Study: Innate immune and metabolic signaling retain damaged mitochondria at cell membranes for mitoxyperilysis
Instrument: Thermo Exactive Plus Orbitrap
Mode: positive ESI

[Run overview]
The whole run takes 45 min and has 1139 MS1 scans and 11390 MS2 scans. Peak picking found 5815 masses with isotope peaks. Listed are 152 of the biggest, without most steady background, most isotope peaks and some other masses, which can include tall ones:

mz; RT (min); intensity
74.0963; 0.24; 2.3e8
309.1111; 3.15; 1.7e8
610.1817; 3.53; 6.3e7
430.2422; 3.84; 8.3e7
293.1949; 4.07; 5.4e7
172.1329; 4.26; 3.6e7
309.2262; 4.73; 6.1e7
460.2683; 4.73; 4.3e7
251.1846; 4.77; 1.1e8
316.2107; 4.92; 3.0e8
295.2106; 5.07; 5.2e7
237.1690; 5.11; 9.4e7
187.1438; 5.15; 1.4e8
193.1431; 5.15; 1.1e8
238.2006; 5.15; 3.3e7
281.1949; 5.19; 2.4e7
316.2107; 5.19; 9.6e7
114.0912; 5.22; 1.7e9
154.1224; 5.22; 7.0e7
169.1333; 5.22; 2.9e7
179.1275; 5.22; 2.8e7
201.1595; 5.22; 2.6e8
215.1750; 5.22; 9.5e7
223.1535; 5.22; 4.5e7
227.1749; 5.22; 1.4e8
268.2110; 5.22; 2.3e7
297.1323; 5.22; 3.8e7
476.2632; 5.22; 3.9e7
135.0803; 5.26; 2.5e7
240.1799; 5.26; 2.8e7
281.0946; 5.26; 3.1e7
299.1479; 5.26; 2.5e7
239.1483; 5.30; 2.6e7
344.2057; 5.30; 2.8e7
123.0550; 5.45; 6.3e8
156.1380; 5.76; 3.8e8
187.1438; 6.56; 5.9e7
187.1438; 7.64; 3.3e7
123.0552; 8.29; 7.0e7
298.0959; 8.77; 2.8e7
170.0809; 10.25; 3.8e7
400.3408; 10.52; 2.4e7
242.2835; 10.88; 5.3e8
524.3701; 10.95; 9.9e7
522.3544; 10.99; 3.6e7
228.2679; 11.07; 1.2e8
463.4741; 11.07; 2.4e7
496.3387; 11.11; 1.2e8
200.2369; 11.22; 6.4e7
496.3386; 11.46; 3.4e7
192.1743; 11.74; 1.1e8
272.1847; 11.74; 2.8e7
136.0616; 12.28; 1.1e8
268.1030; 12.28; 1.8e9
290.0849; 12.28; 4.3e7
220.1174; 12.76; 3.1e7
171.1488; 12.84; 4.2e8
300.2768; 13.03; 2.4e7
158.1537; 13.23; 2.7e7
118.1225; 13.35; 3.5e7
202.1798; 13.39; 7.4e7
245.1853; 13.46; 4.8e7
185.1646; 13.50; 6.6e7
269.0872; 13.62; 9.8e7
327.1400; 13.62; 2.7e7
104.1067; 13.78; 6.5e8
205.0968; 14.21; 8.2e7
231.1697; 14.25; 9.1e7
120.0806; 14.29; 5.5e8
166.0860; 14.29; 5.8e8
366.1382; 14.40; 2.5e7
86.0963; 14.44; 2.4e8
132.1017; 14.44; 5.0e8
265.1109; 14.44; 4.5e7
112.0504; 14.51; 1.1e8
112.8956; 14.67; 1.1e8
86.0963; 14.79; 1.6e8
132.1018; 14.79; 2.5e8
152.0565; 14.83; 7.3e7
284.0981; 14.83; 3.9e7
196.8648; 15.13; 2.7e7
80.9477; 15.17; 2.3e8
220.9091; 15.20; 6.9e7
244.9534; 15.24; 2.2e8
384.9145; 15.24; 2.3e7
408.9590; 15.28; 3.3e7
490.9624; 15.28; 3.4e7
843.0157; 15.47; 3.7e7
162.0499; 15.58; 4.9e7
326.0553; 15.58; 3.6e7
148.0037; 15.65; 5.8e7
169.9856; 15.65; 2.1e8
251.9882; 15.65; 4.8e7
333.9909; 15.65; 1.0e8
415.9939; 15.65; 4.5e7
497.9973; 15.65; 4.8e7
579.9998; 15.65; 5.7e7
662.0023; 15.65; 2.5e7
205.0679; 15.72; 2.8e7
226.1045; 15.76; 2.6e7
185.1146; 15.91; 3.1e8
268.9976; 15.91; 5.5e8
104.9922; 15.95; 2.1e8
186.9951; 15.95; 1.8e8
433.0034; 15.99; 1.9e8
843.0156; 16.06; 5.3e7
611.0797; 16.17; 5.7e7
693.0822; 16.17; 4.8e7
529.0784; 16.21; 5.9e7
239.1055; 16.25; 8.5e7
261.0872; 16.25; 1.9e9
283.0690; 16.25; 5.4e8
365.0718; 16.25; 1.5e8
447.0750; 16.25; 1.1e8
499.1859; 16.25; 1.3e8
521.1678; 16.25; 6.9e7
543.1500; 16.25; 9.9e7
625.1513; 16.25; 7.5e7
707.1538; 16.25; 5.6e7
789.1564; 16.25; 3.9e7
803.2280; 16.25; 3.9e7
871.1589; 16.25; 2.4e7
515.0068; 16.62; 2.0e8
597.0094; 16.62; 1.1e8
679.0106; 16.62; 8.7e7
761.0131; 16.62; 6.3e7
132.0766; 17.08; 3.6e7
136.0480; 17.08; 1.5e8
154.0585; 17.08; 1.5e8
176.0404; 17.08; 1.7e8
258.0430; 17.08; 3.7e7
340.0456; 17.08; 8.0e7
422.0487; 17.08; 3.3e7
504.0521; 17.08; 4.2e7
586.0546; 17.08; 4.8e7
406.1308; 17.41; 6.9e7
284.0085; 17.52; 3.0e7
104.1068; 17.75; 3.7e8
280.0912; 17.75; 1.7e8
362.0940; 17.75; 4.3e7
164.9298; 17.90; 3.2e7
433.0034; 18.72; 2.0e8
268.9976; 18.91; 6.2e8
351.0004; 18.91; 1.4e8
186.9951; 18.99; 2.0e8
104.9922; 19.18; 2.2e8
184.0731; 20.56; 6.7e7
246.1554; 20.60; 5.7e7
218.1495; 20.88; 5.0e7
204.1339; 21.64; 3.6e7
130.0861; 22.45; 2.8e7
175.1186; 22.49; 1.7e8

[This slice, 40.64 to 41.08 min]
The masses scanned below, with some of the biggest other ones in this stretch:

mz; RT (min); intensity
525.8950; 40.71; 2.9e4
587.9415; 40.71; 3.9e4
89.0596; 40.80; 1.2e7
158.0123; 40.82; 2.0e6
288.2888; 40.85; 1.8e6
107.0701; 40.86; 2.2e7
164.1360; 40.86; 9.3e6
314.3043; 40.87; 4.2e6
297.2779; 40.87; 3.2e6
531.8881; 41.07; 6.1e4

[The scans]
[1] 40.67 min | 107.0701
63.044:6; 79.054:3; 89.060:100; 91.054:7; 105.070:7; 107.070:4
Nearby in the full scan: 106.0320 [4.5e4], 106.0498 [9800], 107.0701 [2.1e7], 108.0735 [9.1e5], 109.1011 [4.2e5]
[M+H]+ of C4H10O3, probably Diethylene glycol, OCCOCCO.
Candidates for C4H10O3 [M+H]+, with the chance of each: Diethylene glycol, OCCOCCO: 0.71 | none of these: 0.29
Fragment ions: 63.044: C2H7O2+ (C2H4O lost) | 89.060: C4H9O2+ (H2O lost) | 107.070: precursor

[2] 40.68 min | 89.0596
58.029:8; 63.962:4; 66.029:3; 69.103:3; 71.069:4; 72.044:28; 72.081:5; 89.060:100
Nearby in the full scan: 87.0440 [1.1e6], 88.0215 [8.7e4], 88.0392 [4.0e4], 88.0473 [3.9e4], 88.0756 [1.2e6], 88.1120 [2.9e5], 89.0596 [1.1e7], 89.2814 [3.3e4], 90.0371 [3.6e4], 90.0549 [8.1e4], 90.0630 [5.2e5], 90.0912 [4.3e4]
Tentative composition C4H9O2+. This ion alone may not settle the call.

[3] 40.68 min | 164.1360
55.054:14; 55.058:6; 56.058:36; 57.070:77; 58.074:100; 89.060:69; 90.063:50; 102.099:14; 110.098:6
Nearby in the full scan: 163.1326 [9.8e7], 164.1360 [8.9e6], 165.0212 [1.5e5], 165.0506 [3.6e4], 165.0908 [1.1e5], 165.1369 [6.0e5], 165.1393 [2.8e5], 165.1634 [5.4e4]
No annotation.

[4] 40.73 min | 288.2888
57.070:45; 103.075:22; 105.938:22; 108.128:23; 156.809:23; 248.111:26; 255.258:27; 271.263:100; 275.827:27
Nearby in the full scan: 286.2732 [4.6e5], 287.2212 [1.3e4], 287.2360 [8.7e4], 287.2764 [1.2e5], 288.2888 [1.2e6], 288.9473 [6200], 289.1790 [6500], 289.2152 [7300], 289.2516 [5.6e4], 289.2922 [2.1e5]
Tentatively FA 17:0, CCCCCCCCCCCCCCCCC(=O)O or a related isomer (C17H34O2, [M+NH4]+).
Fragment ions: 57.070: C4H9+ | 103.075: C5H11O2+ (C12H27N lost) | 271.263: C17H35O2+ (NH3 lost)

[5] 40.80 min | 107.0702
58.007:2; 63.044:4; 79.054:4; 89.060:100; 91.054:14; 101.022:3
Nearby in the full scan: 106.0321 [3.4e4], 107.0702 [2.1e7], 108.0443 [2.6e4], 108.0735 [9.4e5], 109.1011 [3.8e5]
[M+H]+ of C4H10O3, probably Diethylene glycol, OCCOCCO. Likely class: Organooxygen compounds.
Candidates for C4H10O3 [M+H]+, with the chance of each: Diethylene glycol, OCCOCCO: 0.71 | none of these: 0.29
Fragment ions: 89.060: C4H9O2+ (H2O lost)

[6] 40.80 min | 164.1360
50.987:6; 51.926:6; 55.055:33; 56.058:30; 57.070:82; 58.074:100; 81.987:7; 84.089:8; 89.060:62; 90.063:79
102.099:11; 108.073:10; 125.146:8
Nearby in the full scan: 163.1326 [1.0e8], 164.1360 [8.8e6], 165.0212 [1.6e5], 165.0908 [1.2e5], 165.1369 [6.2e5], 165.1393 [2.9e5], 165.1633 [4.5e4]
Neutral losses: C4H8 to 108.073.

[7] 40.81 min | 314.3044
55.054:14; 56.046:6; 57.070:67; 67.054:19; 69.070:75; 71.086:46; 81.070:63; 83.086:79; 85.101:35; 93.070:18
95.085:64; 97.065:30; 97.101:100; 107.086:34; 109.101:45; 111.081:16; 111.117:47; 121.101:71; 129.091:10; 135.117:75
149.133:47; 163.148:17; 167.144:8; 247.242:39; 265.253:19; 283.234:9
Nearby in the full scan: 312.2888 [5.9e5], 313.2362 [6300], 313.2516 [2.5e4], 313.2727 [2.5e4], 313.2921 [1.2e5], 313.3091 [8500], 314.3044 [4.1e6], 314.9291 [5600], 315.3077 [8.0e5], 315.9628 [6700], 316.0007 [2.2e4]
Likely formula C19H36O2 ([M+NH4]+, ion C19H40NO2+).
Fragment ions: 55.054: C4H7+ | 57.070: C4H9+ | 67.054: C5H7+ | 69.070: C5H9+ | 71.086: C5H11+ | 81.070: C6H9+ | 83.086: C6H11+ | 85.101: C6H13+ | 93.070: C7H9+ | 95.085: C7H11+ | 97.065: C6H9O+ | 97.101: C7H13+ | 107.086: C8H11+ | 109.101: C8H13+ | 111.081: C7H11O+ | 111.117: C8H15+ | 121.101: C9H13+ | 129.091: C7H13O2+ (C12H27N lost) | 135.117: C10H15+ | 149.133: C11H17+ | 163.148: C12H19+ | 167.144: C11H19O+ | 247.242: C18H31+ | 265.253: C18H33O+

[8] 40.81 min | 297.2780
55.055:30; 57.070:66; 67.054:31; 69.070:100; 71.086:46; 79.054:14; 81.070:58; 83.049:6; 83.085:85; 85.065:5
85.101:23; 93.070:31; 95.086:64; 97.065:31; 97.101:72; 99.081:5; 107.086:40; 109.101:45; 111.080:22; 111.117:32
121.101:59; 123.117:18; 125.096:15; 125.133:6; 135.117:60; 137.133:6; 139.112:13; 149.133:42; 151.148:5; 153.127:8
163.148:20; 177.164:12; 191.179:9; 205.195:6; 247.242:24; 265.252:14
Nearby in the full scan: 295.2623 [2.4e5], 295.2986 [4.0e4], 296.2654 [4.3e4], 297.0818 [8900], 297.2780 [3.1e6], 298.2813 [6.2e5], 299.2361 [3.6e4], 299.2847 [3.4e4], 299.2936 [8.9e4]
A weak lead: FA 18:1 methyl ester, C19H36O2, [M+H]+.
Fragment ions: 55.055: C4H7+ | 57.070: C4H9+ | 67.054: C5H7+ | 69.070: C5H9+ | 71.086: C5H11+ | 79.054: C6H7+ | 81.070: C6H9+ | 83.049: C5H7O+ | 83.085: C6H11+ | 85.065: C5H9O+ | 85.101: C6H13+ | 93.070: C7H9+ | 95.086: C7H11+ | 97.065: C6H9O+ | 97.101: C7H13+ | 99.081: C6H11O+ (C13H26O lost) | 107.086: C8H11+ | 109.101: C8H13+ (C11H24O2 lost) | 111.080: C7H11O+ (C12H26O lost) | 111.117: C8H15+ (C11H22O2 lost) | 121.101: C9H13+ | 123.117: C9H15+ (C10H22O2 lost) | 125.096: C8H13O+ (C11H24O lost) | 125.133: C9H17+ (C10H20O2 lost) | 135.117: C10H15+ | 137.133: C10H17+ (C9H20O2 lost) | 139.112: C9H15O+ (C10H22O lost) | 149.133: C11H17+ | 151.148: C11H19+ (C8H18O2 lost) | 153.127: C10H17O+ (C9H20O lost) | 163.148: C12H19+ | 247.242: C18H31+ | 265.252: C18H33O+ (CH4O lost)

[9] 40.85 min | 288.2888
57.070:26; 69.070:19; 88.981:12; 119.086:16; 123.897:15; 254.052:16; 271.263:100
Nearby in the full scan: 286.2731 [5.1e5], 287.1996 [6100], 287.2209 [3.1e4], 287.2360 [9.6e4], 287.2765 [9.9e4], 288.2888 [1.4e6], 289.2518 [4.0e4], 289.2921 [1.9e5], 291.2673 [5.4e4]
Tentatively FA 17:0, CCCCCCCCCCCCCCCCC(=O)O or a related isomer (C17H34O2, [M+NH4]+).
Fragment ions: 57.070: C4H9+ | 69.070: C5H9+ | 271.263: C17H35O2+ (NH3 lost)

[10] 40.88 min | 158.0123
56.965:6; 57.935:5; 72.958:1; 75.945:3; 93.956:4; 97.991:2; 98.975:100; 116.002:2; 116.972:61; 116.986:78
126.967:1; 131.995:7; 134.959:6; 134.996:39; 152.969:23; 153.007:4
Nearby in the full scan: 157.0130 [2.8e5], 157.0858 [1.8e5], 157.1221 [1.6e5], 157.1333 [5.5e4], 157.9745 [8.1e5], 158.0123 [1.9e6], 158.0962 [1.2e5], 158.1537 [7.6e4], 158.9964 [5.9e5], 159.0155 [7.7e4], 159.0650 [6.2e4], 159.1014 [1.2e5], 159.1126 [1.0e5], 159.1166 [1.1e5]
Likely inorganic or metal-containing ion.

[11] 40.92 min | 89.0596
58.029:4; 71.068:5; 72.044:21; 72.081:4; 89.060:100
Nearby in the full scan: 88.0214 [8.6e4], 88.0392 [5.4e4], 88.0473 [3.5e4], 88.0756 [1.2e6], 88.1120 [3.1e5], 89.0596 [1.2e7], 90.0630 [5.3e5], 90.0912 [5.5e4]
Tentative composition C4H9O2+. This ion alone may not settle the call.

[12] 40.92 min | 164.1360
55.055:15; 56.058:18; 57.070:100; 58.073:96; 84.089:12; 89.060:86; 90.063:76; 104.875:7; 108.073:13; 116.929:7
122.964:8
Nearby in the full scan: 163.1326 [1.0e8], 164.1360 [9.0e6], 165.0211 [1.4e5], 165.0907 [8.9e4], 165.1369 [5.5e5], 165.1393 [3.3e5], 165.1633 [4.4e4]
Neutral losses: C4H8 to 108.073.

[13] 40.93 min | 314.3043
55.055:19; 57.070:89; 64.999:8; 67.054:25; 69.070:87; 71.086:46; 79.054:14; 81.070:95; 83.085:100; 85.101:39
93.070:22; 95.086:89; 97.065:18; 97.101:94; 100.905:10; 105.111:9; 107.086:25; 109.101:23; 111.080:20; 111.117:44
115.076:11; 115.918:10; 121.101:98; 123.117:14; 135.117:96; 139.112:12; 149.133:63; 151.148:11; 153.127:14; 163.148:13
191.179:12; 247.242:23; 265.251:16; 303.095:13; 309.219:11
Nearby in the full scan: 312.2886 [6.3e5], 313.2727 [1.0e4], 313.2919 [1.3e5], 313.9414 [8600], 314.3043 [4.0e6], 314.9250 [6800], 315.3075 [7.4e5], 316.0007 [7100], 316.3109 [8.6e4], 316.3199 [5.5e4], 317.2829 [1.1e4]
Likely formula C19H36O2 ([M+NH4]+, ion C19H40NO2+). Likely class: Fatty Acyls.
Fragment ions: 55.055: C4H7+ | 57.070: C4H9+ | 67.054: C5H7+ | 69.070: C5H9+ | 71.086: C5H11+ | 79.054: C6H7+ | 81.070: C6H9+ | 83.085: C6H11+ | 85.101: C6H13+ | 93.070: C7H9+ | 95.086: C7H11+ | 97.065: C6H9O+ | 97.101: C7H13+ | 107.086: C8H11+ | 109.101: C8H13+ | 111.080: C7H11O+ | 111.117: C8H15+ | 115.076: C6H11O2+ (C13H29N lost) | 121.101: C9H13+ | 123.117: C9H15+ | 135.117: C10H15+ | 139.112: C9H15O+ | 149.133: C11H17+ | 151.148: C11H19+ | 153.127: C10H17O+ | 163.148: C12H19+ | 247.242: C18H31+

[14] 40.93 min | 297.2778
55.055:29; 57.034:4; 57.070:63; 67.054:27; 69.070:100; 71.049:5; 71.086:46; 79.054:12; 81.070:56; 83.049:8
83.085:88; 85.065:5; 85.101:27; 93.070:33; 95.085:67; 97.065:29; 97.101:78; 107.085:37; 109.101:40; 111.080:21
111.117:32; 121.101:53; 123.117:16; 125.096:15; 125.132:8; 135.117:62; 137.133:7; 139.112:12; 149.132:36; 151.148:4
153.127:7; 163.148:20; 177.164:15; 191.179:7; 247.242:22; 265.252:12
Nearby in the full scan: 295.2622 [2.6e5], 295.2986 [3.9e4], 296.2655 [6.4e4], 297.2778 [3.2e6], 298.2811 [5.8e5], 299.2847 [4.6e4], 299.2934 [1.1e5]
A weak lead: FA 18:1 methyl ester, C19H36O2, [M+H]+.
Fragment ions: 55.055: C4H7+ | 57.034: C3H5O+ | 57.070: C4H9+ | 67.054: C5H7+ | 69.070: C5H9+ | 71.049: C4H7O+ | 71.086: C5H11+ | 79.054: C6H7+ | 81.070: C6H9+ | 83.049: C5H7O+ | 83.085: C6H11+ | 85.065: C5H9O+ | 85.101: C6H13+ | 93.070: C7H9+ | 95.085: C7H11+ | 97.065: C6H9O+ | 97.101: C7H13+ | 107.085: C8H11+ | 109.101: C8H13+ (C11H24O2 lost) | 111.080: C7H11O+ (C12H26O lost) | 111.117: C8H15+ (C11H22O2 lost) | 121.101: C9H13+ | 123.117: C9H15+ (C10H22O2 lost) | 125.096: C8H13O+ (C11H24O lost) | 125.132: C9H17+ (C10H20O2 lost) | 135.117: C10H15+ | 137.133: C10H17+ (C9H20O2 lost) | 139.112: C9H15O+ (C10H22O lost) | 149.132: C11H17+ | 151.148: C11H19+ (C8H18O2 lost) | 153.127: C10H17O+ (C9H20O lost) | 163.148: C12H19+ | 247.242: C18H31+ | 265.252: C18H33O+ (CH4O lost)

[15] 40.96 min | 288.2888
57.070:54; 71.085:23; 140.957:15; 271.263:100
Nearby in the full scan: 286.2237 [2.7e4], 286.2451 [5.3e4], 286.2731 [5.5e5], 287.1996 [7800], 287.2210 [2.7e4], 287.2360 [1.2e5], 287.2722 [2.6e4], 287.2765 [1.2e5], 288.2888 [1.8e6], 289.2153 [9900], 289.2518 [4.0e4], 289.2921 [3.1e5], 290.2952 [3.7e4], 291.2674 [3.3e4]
Tentatively FA 17:0, CCCCCCCCCCCCCCCCC(=O)O or a related isomer (C17H34O2, [M+NH4]+).
Candidates for C17H34O2 [M+NH4]+, with the chance of each: FA 17:0, CCCCCCCCCCCCCCCCC(=O)O: 0.41 | none of these: 0.59
Fragment ions: 57.070: C4H9+ | 71.085: C5H11+ | 271.263: C17H35O2+ (NH3 lost)

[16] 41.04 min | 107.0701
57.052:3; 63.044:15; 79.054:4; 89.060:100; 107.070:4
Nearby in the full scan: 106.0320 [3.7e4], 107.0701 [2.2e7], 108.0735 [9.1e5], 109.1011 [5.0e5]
[M+H]+ of C4H10O3, probably Diethylene glycol, OCCOCCO.
Candidates for C4H10O3 [M+H]+, with the chance of each: Diethylene glycol, OCCOCCO: 0.71 | none of these: 0.29
Fragment ions: 63.044: C2H7O2+ (C2H4O lost) | 89.060: C4H9O2+ (H2O lost) | 107.070: precursor

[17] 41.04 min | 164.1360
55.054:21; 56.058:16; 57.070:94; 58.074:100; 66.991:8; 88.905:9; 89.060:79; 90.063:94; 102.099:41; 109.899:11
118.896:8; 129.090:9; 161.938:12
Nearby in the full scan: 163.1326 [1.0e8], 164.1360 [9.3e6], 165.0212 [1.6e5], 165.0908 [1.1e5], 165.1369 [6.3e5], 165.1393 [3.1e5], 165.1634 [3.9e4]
Unknown.

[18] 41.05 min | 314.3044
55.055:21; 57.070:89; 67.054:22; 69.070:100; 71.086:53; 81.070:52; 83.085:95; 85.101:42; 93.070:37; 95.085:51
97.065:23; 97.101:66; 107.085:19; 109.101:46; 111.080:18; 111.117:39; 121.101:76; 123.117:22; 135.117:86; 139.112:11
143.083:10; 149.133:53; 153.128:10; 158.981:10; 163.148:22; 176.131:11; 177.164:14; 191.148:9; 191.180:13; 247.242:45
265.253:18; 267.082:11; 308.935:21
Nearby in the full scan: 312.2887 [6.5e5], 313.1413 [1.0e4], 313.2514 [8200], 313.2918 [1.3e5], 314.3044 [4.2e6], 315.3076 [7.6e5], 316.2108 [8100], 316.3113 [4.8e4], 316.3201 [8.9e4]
Likely formula C19H36O2 ([M+NH4]+, ion C19H40NO2+).
Fragment ions: 55.055: C4H7+ | 57.070: C4H9+ | 67.054: C5H7+ | 69.070: C5H9+ | 71.086: C5H11+ | 81.070: C6H9+ | 83.085: C6H11+ | 85.101: C6H13+ | 93.070: C7H9+ | 95.085: C7H11+ | 97.065: C6H9O+ | 97.101: C7H13+ | 107.085: C8H11+ | 109.101: C8H13+ | 111.080: C7H11O+ | 111.117: C8H15+ | 121.101: C9H13+ | 123.117: C9H15+ | 135.117: C10H15+ | 139.112: C9H15O+ | 149.133: C11H17+ | 153.128: C10H17O+ | 163.148: C12H19+ | 247.242: C18H31+ | 265.253: C18H33O+

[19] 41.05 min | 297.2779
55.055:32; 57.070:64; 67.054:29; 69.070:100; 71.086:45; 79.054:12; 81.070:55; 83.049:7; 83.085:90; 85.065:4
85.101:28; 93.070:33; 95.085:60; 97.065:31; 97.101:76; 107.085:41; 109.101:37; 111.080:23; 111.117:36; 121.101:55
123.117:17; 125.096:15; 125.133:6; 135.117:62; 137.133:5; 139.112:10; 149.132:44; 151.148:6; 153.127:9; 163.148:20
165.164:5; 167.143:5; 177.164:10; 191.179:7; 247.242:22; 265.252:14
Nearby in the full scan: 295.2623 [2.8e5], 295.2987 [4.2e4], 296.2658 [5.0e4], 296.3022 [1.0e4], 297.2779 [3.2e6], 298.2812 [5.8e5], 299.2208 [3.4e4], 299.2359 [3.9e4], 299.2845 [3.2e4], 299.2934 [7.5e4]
A weak lead: FA 18:1 methyl ester, C19H36O2, [M+H]+.
Fragment ions: 55.055: C4H7+ | 57.070: C4H9+ | 67.054: C5H7+ | 69.070: C5H9+ | 71.086: C5H11+ | 79.054: C6H7+ | 81.070: C6H9+ | 83.049: C5H7O+ | 83.085: C6H11+ | 85.065: C5H9O+ | 85.101: C6H13+ | 93.070: C7H9+ | 95.085: C7H11+ | 97.065: C6H9O+ | 97.101: C7H13+ | 107.085: C8H11+ | 109.101: C8H13+ (C11H24O2 lost) | 111.080: C7H11O+ (C12H26O lost) | 111.117: C8H15+ (C11H22O2 lost) | 121.101: C9H13+ | 123.117: C9H15+ (C10H22O2 lost) | 125.096: C8H13O+ (C11H24O lost) | 125.133: C9H17+ (C10H20O2 lost) | 135.117: C10H15+ | 137.133: C10H17+ (C9H20O2 lost) | 139.112: C9H15O+ (C10H22O lost) | 149.132: C11H17+ | 151.148: C11H19+ (C8H18O2 lost) | 153.127: C10H17O+ (C9H20O lost) | 163.148: C12H19+ | 165.164: C12H21+ (C7H16O2 lost) | 167.143: C11H19O+ (C8H18O lost) | 247.242: C18H31+ | 265.252: C18H33O+ (CH4O lost)

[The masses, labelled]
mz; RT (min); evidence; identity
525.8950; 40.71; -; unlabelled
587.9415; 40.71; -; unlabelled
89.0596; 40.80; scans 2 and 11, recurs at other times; tentatively C4H9O2+ (perhaps background, or a peak's tail)
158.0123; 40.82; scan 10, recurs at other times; probably an inorganic or metal-containing ion (perhaps background, or a peak's tail)
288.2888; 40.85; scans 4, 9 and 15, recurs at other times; tentatively FA 17:0 or an isomer, C17H34O2 [M+NH4]+ (perhaps background, or a peak's tail)
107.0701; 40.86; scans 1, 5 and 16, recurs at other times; likely Diethylene glycol, C4H10O3 [M+H]+, usually a lab contaminant (perhaps background, or a peak's tail)
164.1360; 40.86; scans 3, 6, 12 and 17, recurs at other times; unlabelled (perhaps background, or a peak's tail)
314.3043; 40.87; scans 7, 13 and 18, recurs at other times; probably C19H36O2 [M+NH4]+ (perhaps background, or a peak's tail)
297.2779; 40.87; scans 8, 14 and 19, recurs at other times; tentatively FA 18:1 methyl ester, C19H36O2 [M+H]+ (perhaps background, or a peak's tail)
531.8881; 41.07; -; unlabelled